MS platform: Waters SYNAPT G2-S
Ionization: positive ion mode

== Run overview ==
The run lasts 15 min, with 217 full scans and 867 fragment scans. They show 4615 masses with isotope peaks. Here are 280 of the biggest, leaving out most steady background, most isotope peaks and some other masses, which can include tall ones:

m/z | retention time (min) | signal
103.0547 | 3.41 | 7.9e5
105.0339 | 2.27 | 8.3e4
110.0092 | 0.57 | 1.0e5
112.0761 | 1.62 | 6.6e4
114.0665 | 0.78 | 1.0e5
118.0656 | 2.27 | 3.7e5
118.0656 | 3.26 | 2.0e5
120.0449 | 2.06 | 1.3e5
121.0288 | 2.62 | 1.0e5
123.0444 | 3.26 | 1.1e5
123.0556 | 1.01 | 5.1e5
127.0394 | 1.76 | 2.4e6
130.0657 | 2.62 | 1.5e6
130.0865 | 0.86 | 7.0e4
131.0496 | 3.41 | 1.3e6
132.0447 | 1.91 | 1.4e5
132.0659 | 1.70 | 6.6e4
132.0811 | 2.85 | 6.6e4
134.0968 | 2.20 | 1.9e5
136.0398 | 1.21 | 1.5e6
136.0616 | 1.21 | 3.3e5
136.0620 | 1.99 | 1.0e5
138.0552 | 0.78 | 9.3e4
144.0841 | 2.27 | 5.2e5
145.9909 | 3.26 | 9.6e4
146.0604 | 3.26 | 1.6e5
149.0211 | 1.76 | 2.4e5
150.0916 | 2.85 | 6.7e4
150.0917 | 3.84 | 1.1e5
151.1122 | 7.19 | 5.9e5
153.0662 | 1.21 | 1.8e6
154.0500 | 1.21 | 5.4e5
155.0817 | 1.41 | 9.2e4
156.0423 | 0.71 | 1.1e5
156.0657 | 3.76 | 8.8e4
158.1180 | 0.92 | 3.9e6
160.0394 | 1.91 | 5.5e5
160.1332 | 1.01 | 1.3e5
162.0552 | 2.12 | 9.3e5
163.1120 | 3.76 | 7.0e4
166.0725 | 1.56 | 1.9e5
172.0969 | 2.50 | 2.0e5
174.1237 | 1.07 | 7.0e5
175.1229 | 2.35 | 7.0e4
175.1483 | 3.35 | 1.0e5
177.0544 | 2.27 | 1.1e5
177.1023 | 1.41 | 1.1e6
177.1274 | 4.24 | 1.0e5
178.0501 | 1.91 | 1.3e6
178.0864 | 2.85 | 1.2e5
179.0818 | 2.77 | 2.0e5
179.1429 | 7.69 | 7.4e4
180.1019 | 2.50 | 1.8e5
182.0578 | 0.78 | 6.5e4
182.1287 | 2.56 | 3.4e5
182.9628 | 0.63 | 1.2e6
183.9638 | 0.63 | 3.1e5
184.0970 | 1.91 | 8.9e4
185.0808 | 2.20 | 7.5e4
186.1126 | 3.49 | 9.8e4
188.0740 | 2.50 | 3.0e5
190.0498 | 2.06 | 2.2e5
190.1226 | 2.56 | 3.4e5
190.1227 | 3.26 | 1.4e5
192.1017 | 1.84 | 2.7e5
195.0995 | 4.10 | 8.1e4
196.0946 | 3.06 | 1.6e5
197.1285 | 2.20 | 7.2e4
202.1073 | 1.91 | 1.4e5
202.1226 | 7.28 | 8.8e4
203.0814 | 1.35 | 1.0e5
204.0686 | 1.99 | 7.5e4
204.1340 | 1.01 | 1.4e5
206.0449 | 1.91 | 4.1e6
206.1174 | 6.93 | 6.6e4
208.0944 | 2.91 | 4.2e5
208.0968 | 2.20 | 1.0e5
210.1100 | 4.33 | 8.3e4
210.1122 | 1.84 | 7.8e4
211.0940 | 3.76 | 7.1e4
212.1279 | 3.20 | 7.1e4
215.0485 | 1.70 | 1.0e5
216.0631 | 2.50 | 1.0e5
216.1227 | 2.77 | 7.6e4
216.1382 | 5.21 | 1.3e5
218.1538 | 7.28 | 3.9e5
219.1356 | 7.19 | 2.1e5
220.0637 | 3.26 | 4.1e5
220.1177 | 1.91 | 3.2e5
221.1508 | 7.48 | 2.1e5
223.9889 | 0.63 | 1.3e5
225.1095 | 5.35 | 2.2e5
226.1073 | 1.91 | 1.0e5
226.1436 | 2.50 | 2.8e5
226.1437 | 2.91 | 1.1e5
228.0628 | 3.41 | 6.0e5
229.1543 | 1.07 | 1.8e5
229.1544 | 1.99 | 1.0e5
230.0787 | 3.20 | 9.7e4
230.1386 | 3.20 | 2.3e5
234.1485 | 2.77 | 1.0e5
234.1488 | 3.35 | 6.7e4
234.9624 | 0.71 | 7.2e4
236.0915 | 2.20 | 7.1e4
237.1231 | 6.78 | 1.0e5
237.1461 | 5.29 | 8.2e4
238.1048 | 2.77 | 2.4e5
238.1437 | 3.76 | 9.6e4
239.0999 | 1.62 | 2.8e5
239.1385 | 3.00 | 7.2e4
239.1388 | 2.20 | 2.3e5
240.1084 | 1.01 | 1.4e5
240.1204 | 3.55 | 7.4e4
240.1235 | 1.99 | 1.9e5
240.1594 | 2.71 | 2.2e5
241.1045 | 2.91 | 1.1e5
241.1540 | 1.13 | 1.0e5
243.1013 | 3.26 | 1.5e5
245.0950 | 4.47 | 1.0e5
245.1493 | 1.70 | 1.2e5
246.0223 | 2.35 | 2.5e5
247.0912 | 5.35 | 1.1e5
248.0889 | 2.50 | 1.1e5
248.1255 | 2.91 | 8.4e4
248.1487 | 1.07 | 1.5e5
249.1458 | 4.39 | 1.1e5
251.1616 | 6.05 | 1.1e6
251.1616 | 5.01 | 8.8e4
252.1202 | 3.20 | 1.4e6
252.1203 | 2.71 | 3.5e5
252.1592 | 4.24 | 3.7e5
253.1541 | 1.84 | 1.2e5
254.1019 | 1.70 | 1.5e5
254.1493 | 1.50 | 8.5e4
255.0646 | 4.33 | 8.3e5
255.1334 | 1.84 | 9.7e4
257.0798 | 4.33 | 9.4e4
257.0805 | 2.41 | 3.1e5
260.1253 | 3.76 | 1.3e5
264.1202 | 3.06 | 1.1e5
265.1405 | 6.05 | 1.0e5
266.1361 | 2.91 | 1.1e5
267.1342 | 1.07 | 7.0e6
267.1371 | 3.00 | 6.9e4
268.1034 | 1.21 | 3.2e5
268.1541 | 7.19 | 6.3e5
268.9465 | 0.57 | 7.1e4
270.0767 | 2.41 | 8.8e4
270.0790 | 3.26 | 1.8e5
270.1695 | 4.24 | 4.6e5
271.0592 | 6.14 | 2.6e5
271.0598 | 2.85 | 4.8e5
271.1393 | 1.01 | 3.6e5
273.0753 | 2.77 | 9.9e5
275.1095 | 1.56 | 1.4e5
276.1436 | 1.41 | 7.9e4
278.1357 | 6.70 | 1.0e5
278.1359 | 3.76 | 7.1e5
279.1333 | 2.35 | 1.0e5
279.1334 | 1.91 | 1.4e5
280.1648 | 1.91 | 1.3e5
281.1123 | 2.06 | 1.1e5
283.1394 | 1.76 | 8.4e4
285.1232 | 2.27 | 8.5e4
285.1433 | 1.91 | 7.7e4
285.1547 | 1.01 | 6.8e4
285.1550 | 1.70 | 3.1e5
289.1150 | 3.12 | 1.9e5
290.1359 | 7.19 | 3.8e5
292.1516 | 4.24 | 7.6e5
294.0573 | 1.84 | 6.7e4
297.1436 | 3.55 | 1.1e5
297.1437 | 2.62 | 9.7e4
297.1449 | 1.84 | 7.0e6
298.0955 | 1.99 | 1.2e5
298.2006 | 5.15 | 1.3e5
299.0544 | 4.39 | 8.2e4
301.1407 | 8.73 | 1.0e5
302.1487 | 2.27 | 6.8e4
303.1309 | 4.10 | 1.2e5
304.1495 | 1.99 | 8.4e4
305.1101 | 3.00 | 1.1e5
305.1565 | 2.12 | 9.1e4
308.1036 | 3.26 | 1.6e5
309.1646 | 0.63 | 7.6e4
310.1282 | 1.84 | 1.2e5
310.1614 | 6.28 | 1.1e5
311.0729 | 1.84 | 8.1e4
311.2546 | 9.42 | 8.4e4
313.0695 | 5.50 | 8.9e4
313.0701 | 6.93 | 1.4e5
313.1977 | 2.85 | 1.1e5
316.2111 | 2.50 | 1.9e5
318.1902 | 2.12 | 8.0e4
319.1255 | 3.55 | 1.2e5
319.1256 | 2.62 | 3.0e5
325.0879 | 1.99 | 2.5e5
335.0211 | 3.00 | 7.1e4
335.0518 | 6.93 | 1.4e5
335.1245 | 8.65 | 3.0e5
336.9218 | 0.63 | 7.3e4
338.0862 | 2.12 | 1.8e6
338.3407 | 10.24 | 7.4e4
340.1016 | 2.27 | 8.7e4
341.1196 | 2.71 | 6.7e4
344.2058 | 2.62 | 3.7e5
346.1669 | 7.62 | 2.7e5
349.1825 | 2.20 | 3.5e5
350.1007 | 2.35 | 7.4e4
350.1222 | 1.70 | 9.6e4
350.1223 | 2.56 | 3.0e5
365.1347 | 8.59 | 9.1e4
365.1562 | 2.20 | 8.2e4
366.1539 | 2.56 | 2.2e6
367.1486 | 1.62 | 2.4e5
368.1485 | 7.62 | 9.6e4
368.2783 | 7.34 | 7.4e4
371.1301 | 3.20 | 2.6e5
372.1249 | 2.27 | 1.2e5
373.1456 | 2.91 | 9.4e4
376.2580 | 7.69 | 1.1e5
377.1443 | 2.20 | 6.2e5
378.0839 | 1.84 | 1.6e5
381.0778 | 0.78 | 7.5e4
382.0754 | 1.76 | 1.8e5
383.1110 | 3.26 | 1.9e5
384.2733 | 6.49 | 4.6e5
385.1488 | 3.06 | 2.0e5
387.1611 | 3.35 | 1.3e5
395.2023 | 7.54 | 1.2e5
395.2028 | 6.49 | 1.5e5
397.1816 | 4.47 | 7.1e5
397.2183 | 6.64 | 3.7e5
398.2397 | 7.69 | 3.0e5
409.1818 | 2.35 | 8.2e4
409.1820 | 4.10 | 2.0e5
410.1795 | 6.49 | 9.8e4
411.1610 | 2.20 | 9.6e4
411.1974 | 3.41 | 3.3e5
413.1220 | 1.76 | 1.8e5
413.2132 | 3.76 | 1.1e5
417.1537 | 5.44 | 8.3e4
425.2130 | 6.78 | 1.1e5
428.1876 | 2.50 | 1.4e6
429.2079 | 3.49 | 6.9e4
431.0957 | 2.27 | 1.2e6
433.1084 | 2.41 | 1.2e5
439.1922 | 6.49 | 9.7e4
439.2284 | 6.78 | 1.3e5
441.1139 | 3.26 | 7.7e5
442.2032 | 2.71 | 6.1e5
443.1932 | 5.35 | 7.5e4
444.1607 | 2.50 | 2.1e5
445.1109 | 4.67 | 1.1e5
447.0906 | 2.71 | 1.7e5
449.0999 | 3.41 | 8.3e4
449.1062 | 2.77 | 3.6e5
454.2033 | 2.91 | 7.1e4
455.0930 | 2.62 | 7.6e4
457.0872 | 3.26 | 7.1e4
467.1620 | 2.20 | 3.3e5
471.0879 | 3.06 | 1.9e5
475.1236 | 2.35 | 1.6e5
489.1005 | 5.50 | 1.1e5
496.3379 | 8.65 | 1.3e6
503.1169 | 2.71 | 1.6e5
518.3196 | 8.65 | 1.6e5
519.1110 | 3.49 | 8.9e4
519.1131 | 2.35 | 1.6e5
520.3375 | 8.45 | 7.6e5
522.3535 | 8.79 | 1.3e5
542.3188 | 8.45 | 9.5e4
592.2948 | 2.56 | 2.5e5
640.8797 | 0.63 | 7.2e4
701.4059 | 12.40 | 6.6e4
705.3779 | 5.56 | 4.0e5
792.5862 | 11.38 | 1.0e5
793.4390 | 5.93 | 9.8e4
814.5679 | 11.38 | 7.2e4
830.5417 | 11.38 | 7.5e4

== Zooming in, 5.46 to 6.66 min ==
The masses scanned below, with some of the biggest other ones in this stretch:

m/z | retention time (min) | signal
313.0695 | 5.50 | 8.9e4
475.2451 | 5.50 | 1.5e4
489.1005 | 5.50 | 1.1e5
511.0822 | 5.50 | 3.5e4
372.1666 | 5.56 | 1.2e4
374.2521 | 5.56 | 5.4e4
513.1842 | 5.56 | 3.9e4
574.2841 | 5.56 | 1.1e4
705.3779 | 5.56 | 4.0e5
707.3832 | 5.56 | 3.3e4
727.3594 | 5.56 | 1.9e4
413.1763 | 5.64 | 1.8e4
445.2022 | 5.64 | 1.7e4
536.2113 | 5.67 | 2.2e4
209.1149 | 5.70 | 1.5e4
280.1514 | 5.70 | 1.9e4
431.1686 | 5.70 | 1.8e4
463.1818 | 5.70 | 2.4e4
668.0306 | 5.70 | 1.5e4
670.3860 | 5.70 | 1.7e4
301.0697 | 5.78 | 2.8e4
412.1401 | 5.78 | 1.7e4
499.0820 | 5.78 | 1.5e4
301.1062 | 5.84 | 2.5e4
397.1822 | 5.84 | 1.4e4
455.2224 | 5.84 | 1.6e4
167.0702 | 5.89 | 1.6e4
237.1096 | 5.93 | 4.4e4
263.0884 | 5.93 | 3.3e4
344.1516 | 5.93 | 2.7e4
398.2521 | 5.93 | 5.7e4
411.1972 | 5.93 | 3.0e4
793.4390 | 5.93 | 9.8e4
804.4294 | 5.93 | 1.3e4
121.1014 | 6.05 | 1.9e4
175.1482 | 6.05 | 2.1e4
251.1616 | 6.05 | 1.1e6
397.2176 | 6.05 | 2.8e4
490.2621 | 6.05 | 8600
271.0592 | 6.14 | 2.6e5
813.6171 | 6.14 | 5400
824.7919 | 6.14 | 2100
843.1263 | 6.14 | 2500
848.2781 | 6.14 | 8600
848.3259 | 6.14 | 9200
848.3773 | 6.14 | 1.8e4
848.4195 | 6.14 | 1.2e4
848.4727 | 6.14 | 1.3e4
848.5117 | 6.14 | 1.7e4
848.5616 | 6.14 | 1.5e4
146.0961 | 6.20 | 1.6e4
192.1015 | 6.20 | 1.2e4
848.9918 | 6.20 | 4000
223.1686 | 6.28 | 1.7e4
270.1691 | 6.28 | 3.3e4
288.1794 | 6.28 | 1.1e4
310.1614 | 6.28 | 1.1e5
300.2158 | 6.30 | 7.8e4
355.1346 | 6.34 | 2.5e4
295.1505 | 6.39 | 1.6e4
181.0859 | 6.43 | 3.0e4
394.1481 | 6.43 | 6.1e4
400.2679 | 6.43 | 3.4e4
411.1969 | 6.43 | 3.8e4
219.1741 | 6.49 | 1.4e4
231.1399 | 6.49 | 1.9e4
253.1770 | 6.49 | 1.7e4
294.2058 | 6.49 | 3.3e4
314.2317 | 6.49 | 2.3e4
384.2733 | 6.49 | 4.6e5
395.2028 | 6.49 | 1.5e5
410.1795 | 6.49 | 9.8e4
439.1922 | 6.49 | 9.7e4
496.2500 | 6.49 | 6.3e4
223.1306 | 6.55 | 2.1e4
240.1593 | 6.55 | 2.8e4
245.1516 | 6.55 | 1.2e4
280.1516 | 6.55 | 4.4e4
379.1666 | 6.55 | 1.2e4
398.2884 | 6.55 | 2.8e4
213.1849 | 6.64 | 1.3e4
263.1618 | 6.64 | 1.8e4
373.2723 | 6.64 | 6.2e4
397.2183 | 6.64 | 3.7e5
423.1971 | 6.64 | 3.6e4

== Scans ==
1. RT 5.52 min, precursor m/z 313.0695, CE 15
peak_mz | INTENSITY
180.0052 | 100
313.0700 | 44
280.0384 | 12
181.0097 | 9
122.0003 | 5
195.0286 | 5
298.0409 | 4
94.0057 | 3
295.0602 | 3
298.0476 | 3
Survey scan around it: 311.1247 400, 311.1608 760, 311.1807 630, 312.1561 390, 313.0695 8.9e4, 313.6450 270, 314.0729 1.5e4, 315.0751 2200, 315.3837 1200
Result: Likely formula C17H12O6 ([M+H]+, ion C17H13O6+). Confidence 0.99.
Peak formulas, by exact mass: 195.0286 C9H7O5+; 313.0700 precursor
Structure candidates for C17H12O6 [M+H]+, most likely first: Betavulgarin, COc1c2c(cc3occ(-c4ccccc4O)c(=O)c13)OCO2: 20%; Irisone A, COc1ccccc1-c1coc2cc3c(c(O)c2c1=O)OCO3: 5%; COc1c2c(cc3oc(-c4ccccc4O)cc(=O)c13)OCO2 (in silico): 4%; not listed: 71%

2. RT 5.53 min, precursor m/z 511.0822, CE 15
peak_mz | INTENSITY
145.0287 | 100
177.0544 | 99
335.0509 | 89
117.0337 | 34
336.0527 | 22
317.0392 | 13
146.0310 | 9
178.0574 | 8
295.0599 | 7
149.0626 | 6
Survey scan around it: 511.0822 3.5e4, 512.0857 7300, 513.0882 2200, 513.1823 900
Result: Tentative composition C23H20NaO12+. This ion alone may not settle the call. Confidence 0.72.
Peak formulas, by exact mass: 117.0337 C8H5O+; 145.0287 C9H5O2+; 177.0544 C10H9O3+; 335.0509 C17H12NaO6+

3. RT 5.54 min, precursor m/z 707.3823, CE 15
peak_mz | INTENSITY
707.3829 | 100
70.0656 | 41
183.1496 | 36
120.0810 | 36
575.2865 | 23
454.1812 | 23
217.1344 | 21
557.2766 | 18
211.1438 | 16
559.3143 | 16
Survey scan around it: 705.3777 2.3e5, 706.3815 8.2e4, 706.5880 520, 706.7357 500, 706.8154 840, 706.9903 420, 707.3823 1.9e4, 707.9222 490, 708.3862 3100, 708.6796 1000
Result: By mass alone: 120.0810 C8H10N+, 70.0656 C4H8N+.

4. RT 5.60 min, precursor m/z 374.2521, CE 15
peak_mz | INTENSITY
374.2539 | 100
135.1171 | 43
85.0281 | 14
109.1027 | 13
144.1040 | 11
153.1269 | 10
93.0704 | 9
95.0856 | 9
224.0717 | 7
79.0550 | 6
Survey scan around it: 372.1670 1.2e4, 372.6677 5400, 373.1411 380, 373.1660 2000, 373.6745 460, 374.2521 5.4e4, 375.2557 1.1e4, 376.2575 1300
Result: Likely formula C19H35NO6 ([M+H]+, ion C19H36NO6+). This scan alone may not settle the call. Confidence 0.88.
Peak formulas, by exact mass: 79.0550 C6H7+; 85.0281 C4H5O2+; 93.0704 C7H9+; 95.0856 C7H11+; 109.1027 C8H13+; 135.1171 C10H15+; 153.1269 C10H17O+; 374.2539 precursor

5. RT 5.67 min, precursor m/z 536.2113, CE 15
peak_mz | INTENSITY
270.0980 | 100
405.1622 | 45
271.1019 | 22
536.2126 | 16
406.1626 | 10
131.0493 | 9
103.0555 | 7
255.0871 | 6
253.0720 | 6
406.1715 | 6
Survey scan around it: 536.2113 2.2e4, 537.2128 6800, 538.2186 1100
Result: Candidate ion formulas, none certain: C26H34NO11+, score 0.22.

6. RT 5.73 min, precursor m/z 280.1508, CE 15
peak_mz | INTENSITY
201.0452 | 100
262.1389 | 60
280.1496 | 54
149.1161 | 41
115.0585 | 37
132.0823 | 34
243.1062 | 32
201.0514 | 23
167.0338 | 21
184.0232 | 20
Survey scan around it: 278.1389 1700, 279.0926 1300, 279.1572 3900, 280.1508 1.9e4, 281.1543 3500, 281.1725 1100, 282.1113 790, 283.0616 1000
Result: Losses from the precursor: H2O to 262.1389. By mass alone: 149.1161 C7H17O3+.

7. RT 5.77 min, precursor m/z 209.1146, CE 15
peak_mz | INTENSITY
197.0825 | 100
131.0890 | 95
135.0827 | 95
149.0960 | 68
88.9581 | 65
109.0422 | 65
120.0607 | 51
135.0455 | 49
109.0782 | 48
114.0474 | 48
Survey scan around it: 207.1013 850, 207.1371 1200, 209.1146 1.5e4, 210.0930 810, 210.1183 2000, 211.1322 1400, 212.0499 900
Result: Tentative composition C10H18NaO3+. The call may need more than this one scan. Much of the strong signal is not assigned to this ion.

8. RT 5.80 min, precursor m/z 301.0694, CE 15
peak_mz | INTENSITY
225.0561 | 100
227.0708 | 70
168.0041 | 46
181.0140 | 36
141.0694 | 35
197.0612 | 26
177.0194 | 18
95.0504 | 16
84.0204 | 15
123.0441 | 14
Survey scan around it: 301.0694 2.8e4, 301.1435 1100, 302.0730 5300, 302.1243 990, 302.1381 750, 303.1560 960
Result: Tentative composition C16H13O6+. Confidence 0.85.
Peak formulas, by exact mass: 95.0504 C6H7O+; 123.0441 C7H7O2+; 141.0694 C11H9+; 177.0194 C9H5O4+; 181.0140 C8H5O5+; 197.0612 C13H9O2+; 225.0561 C14H9O3+ (C2H4O3 lost); 227.0708 C14H11O3+ (C2H2O3 lost)

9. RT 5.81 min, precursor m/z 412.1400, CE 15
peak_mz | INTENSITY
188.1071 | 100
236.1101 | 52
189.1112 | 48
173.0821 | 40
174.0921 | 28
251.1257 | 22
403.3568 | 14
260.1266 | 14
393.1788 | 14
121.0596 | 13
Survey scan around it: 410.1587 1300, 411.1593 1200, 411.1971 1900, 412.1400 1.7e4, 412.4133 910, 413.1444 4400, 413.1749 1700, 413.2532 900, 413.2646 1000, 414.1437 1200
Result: Losses from the precursor: C6H8O6 to 236.1101.

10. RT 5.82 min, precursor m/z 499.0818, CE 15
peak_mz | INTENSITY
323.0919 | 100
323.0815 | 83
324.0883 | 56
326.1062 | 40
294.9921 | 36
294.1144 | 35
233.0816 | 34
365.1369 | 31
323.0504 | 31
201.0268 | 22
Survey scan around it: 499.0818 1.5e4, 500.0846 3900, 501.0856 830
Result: Losses from the precursor: C6H8O6 to 323.0504.

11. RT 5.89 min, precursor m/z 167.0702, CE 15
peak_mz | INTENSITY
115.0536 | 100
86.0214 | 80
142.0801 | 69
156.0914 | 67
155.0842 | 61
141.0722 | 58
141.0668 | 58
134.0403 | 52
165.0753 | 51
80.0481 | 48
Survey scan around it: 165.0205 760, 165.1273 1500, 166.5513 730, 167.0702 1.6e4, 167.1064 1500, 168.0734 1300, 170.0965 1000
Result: Tentative composition C9H11O3+. Much of the strong signal is not assigned to this ion.

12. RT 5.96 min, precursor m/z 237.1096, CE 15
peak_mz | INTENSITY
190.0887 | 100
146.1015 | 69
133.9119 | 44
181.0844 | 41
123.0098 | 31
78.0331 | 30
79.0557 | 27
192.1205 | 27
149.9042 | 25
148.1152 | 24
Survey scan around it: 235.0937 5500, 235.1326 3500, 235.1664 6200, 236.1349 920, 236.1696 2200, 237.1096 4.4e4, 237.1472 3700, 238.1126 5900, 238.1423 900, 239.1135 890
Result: By mass alone: 79.0557 C6H7+.

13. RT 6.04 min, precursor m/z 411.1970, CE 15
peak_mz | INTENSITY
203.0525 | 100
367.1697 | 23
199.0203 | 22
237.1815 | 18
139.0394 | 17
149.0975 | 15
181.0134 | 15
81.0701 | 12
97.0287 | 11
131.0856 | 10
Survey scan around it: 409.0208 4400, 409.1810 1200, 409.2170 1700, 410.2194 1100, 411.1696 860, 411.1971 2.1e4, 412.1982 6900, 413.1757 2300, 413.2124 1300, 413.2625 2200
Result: By mass alone: 131.0856 C10H11+, 81.0701 C6H9+.

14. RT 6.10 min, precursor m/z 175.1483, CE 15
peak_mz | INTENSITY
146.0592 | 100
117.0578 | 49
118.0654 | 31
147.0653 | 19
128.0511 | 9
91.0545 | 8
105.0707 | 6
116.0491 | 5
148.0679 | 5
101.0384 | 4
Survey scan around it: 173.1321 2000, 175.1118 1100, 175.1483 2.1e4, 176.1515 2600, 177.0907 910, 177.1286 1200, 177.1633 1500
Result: Tentative composition C13H19+. The call may need more than this one scan. Much of the strong signal is not assigned to this ion.

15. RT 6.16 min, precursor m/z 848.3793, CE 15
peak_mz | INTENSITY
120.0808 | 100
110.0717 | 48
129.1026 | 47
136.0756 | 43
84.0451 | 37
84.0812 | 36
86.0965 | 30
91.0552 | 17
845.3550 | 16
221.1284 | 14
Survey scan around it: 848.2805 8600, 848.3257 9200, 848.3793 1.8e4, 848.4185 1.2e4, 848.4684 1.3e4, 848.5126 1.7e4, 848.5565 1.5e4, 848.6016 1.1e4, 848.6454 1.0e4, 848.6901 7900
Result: By mass alone: 120.0808 C8H10N+, 91.0552 C7H7+, 86.0965 C5H12N+, 84.0812 C5H10N+, 84.0451 C4H6NO+. The spectrum may be mixed.

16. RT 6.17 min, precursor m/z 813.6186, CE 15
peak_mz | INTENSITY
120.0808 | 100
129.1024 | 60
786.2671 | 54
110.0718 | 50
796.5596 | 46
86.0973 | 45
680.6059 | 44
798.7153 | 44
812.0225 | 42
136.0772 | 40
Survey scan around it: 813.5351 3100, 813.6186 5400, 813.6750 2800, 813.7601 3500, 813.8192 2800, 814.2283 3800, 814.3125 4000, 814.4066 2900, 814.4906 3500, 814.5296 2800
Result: By mass alone: 120.0808 C8H10N+, 86.0973 C5H12N+. The spectrum may be mixed.

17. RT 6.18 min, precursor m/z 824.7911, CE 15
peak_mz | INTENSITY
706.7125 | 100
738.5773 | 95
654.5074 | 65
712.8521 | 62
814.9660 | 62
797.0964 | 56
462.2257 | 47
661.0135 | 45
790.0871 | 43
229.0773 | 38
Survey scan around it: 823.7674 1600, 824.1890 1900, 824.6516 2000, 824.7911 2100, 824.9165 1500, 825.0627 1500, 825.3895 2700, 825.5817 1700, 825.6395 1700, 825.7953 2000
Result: Unassigned. The spectrum may be mixed.

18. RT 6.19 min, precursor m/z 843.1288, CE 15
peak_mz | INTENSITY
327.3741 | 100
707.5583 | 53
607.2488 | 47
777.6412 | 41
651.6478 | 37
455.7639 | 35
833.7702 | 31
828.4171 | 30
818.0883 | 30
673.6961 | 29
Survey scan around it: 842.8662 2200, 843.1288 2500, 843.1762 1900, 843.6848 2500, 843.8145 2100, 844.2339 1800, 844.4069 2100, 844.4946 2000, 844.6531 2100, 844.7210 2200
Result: No confident match or formula. The spectrum may be mixed.

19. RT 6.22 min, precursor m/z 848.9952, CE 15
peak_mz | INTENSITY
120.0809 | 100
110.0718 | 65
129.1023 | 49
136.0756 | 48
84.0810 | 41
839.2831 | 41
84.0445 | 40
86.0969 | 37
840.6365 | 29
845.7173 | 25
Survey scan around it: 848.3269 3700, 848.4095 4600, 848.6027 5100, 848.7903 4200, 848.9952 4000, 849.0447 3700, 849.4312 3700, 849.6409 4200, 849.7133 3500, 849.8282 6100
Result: By mass alone: 120.0809 C8H10N+, 86.0969 C5H12N+, 84.0810 C5H10N+, 84.0445 C4H6NO+. The spectrum may be mixed.

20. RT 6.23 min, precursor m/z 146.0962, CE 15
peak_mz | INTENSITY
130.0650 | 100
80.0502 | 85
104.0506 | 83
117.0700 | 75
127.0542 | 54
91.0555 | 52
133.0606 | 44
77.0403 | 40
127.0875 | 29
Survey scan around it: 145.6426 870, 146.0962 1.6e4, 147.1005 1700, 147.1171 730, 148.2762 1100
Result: Likely formula C10H11N ([M+H]+, ion C10H12N+). Confidence 0.86. The spectrum may be mixed.
Peak formulas, by exact mass: 80.0502 C5H6N+ (C5H6 lost); 91.0555 C7H7+ (C3H5N lost); 104.0506 C7H6N+ (C3H6 lost); 117.0700 C9H9+ (CH3N lost); 130.0650 C9H8N+ (CH4 lost)
Structure candidates for C10H11N [M+H]+, most likely first: 4-propan-2-ylbenzonitrile, CC(C)c1ccc(C#N)cc1: 13%; 3-(2-bicyclo[2.2.1]hept-5-enyl)prop-2-enenitrile, N#CC=CC1CC2C=CC1C2: 6%; not listed: 81%

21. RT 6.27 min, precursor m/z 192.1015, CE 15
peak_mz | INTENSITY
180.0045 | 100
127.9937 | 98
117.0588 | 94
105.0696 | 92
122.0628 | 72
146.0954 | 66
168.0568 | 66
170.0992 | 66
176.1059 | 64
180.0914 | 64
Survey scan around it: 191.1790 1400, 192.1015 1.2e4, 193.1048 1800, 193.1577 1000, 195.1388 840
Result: Tentative composition C11H14NO2+. Much of the strong signal is not assigned to this ion.

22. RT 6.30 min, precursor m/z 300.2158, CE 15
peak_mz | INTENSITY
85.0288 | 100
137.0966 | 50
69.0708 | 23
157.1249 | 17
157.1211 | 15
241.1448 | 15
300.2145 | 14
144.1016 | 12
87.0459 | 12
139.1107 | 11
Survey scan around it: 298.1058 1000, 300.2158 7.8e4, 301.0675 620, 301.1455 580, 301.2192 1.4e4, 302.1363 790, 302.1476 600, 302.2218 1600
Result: Level 3: CAR 9:1 | C16H29NO4 | [M+H]+.
Peak formulas, by exact mass: 69.0708 C5H9+; 85.0288 C4H5O2+; 137.0966 C9H13O+; 139.1107 C9H15O+; 144.1016 C7H14NO2+; 157.1211 C9H17O2+; 241.1448 C13H21O4+ (C3H9N lost); 300.2145 precursor

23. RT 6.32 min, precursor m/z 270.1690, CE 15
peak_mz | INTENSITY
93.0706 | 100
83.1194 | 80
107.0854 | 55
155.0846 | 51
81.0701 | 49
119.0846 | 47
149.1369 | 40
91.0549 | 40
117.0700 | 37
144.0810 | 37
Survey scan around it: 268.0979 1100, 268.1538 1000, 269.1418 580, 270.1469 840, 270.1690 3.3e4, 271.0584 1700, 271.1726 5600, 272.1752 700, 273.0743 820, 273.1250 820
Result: Tentative composition C14H24NO4+. Much of the strong signal is not assigned to this ion.

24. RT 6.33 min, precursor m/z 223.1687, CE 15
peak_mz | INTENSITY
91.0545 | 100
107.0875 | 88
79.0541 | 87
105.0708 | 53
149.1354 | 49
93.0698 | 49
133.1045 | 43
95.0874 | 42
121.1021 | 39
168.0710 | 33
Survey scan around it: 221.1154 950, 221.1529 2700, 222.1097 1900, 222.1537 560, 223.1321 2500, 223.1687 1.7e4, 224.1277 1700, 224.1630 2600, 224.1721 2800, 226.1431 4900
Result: Tentative composition C14H23O2+. Much of the strong signal is not assigned to this ion.

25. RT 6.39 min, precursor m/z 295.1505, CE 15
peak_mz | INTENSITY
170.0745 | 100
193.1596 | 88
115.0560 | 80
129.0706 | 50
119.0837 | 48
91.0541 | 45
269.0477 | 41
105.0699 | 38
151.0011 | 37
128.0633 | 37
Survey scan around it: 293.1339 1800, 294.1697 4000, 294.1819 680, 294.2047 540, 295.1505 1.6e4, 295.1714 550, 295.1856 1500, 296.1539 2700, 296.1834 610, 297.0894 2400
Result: By mass alone: 129.0706 C10H9+, 105.0699 C8H9+.

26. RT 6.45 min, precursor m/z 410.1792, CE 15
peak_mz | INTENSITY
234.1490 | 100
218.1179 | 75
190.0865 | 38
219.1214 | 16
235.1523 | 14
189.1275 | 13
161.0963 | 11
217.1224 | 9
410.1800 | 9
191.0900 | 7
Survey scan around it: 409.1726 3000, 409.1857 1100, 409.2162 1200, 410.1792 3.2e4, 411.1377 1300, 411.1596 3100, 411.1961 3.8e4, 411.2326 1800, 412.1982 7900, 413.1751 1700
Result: Candidate ion formulas, none certain: C20H28NO8+, score 0.26. Losses from the precursor: C6H8O6 to 234.1490.

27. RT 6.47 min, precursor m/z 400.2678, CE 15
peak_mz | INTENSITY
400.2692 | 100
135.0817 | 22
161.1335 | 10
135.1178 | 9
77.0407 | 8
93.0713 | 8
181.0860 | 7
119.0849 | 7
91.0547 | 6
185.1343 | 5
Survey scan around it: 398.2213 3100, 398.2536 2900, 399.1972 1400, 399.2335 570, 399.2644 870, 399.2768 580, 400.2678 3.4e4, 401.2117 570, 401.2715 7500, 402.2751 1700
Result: By mass alone: 161.1335 C12H17+, 135.1178 C10H15+, 93.0713 C7H9+, 91.0547 C7H7+.

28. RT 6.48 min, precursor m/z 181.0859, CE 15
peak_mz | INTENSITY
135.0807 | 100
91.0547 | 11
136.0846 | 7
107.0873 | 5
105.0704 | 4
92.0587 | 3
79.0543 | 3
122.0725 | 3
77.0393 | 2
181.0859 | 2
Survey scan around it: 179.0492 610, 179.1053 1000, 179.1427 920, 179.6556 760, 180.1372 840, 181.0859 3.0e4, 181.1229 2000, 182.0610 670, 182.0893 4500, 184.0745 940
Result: Likely formula C10H12O3 ([M+H]+, ion C10H13O3+). Confidence 0.79.
Peak formulas, by exact mass: 91.0547 C7H7+ (C3H6O3 lost); 135.0807 C9H11O+ (CH2O2 lost); 181.0859 precursor

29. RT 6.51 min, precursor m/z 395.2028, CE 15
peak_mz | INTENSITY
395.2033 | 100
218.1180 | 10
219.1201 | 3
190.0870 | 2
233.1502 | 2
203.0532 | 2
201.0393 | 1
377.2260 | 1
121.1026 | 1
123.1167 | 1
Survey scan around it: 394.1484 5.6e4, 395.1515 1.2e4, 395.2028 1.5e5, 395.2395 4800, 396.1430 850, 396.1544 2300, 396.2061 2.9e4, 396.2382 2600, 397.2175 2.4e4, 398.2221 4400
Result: Losses from the precursor: C6H10O5 to 233.1502. By mass alone: 121.1026 C9H13+.

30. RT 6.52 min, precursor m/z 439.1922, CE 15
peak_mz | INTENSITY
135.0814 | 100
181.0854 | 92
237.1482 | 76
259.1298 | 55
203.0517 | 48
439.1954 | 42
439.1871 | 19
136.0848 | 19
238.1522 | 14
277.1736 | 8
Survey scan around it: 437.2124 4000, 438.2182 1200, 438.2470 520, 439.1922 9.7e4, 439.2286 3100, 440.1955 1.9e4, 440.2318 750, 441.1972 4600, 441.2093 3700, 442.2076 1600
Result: Tentative composition C20H32NaO9+. Confidence 0.68.
Peak formulas, by exact mass: 135.0814 C9H11O+; 181.0854 C10H13O3+; 203.0517 C6H12NaO6+; 259.1298 C14H20NaO3+; 439.1954 precursor

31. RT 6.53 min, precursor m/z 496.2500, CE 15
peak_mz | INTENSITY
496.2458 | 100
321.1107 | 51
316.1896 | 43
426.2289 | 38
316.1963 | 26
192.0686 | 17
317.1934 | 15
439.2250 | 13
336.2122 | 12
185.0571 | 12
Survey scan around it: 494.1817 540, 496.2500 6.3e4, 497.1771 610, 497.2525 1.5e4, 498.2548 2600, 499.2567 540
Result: Losses from the precursor: C6H12O6 to 316.1896.

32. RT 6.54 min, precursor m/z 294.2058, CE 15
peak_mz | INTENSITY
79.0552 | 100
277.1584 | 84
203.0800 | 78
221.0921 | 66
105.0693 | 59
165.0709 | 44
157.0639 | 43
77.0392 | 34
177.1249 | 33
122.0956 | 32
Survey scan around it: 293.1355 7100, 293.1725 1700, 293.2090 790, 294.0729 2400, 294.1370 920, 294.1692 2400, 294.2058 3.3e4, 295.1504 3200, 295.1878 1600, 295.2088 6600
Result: Tentative composition C17H28NO3+. Much of the strong signal is not assigned to this ion.

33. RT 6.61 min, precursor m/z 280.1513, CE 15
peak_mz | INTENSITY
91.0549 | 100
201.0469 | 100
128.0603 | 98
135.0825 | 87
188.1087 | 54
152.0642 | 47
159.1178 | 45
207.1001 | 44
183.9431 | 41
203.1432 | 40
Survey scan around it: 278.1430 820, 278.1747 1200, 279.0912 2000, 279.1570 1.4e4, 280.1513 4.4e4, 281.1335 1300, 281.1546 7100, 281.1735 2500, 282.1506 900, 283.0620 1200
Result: By mass alone: 159.1178 C12H15+.

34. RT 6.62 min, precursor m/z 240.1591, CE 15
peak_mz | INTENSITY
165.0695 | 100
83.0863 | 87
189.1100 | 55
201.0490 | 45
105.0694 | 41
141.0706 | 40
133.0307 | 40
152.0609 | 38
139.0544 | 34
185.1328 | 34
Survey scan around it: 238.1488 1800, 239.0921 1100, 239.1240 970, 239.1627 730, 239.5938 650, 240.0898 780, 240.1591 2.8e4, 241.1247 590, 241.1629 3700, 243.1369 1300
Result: By mass alone: 83.0863 C6H11+.

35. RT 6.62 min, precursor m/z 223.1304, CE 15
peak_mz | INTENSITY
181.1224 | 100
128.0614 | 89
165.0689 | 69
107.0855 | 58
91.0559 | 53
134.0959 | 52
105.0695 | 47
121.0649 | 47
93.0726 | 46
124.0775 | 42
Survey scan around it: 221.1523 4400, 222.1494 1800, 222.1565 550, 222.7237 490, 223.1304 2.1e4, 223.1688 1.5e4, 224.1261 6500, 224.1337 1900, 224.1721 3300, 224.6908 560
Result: No confident match or formula. The spectrum may be mixed.

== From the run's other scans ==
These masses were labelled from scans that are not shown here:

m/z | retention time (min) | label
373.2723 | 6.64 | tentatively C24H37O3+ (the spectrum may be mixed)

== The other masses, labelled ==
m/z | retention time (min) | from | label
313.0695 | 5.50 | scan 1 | probably C17H12O6 [M+H]+
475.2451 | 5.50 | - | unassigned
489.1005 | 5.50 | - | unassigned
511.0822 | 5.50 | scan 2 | tentatively C23H20NaO12+
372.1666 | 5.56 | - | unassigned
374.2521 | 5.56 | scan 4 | probably C19H35NO6 [M+H]+
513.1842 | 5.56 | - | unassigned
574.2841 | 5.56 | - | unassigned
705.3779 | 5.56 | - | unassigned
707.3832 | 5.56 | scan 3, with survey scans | probably an isotope peak of 705.3779
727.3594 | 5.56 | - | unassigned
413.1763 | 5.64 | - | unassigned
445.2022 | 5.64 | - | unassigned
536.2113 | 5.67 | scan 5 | unassigned
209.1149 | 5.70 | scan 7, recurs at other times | tentatively C10H18NaO3+ (the spectrum may be mixed) (perhaps background, or a peak's tail)
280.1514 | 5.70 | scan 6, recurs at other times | unassigned (perhaps background, or a peak's tail)
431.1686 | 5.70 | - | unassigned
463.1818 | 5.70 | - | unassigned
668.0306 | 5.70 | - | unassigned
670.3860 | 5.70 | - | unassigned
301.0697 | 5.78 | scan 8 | tentatively C16H13O6+
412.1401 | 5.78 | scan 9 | unassigned
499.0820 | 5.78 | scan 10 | unassigned
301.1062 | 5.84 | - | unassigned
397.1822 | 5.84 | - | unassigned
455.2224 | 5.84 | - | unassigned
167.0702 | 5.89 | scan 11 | tentatively C9H11O3+ (the spectrum may be mixed)
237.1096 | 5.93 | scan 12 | unassigned
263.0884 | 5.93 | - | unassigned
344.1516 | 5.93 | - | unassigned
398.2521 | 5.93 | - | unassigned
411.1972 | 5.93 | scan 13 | unassigned
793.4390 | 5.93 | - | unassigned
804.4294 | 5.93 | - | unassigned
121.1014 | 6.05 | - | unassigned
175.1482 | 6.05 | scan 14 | tentatively C13H19+ (the spectrum may be mixed)
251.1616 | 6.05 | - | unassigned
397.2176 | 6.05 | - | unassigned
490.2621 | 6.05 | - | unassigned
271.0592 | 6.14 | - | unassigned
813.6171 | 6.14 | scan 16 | unassigned
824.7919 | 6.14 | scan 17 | unassigned
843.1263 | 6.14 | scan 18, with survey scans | probably an isotope peak of 842.7890
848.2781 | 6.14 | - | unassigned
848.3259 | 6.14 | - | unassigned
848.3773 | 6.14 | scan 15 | unassigned
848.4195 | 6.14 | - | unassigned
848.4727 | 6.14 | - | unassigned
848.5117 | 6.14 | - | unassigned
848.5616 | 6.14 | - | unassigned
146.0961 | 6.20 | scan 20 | probably C10H11N [M+H]+ (the spectrum may be mixed)
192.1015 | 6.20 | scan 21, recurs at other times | tentatively C11H14NO2+ (the spectrum may be mixed) (perhaps background, or a peak's tail)
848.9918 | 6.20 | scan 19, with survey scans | probably an isotope peak of 848.3259
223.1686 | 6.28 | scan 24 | tentatively C14H23O2+ (the spectrum may be mixed)
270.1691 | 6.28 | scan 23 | tentatively C14H24NO4+ (the spectrum may be mixed)
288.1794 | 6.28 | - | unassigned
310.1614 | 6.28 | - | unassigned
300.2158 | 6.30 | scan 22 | CAR 9:1, C16H29NO4 [M+H]+
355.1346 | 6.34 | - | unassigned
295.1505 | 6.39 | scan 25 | unassigned
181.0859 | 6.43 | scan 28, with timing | C10H13O3+, probably an in-source fragment of the molecule that gives 439.1922 (tentatively C20H32NaO9+)
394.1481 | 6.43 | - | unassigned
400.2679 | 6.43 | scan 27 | unassigned
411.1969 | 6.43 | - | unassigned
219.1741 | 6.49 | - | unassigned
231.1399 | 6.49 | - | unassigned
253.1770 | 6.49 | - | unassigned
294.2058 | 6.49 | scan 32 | tentatively C17H28NO3+ (the spectrum may be mixed)
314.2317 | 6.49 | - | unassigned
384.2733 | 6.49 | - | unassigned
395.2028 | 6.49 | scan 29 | unassigned
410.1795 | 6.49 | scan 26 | unassigned
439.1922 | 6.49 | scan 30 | tentatively C20H32NaO9+
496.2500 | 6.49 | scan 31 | unassigned
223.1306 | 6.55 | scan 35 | unassigned
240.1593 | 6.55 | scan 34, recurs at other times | unassigned (perhaps background, or a peak's tail)
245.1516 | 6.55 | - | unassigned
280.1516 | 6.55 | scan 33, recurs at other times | unassigned (perhaps background, or a peak's tail)
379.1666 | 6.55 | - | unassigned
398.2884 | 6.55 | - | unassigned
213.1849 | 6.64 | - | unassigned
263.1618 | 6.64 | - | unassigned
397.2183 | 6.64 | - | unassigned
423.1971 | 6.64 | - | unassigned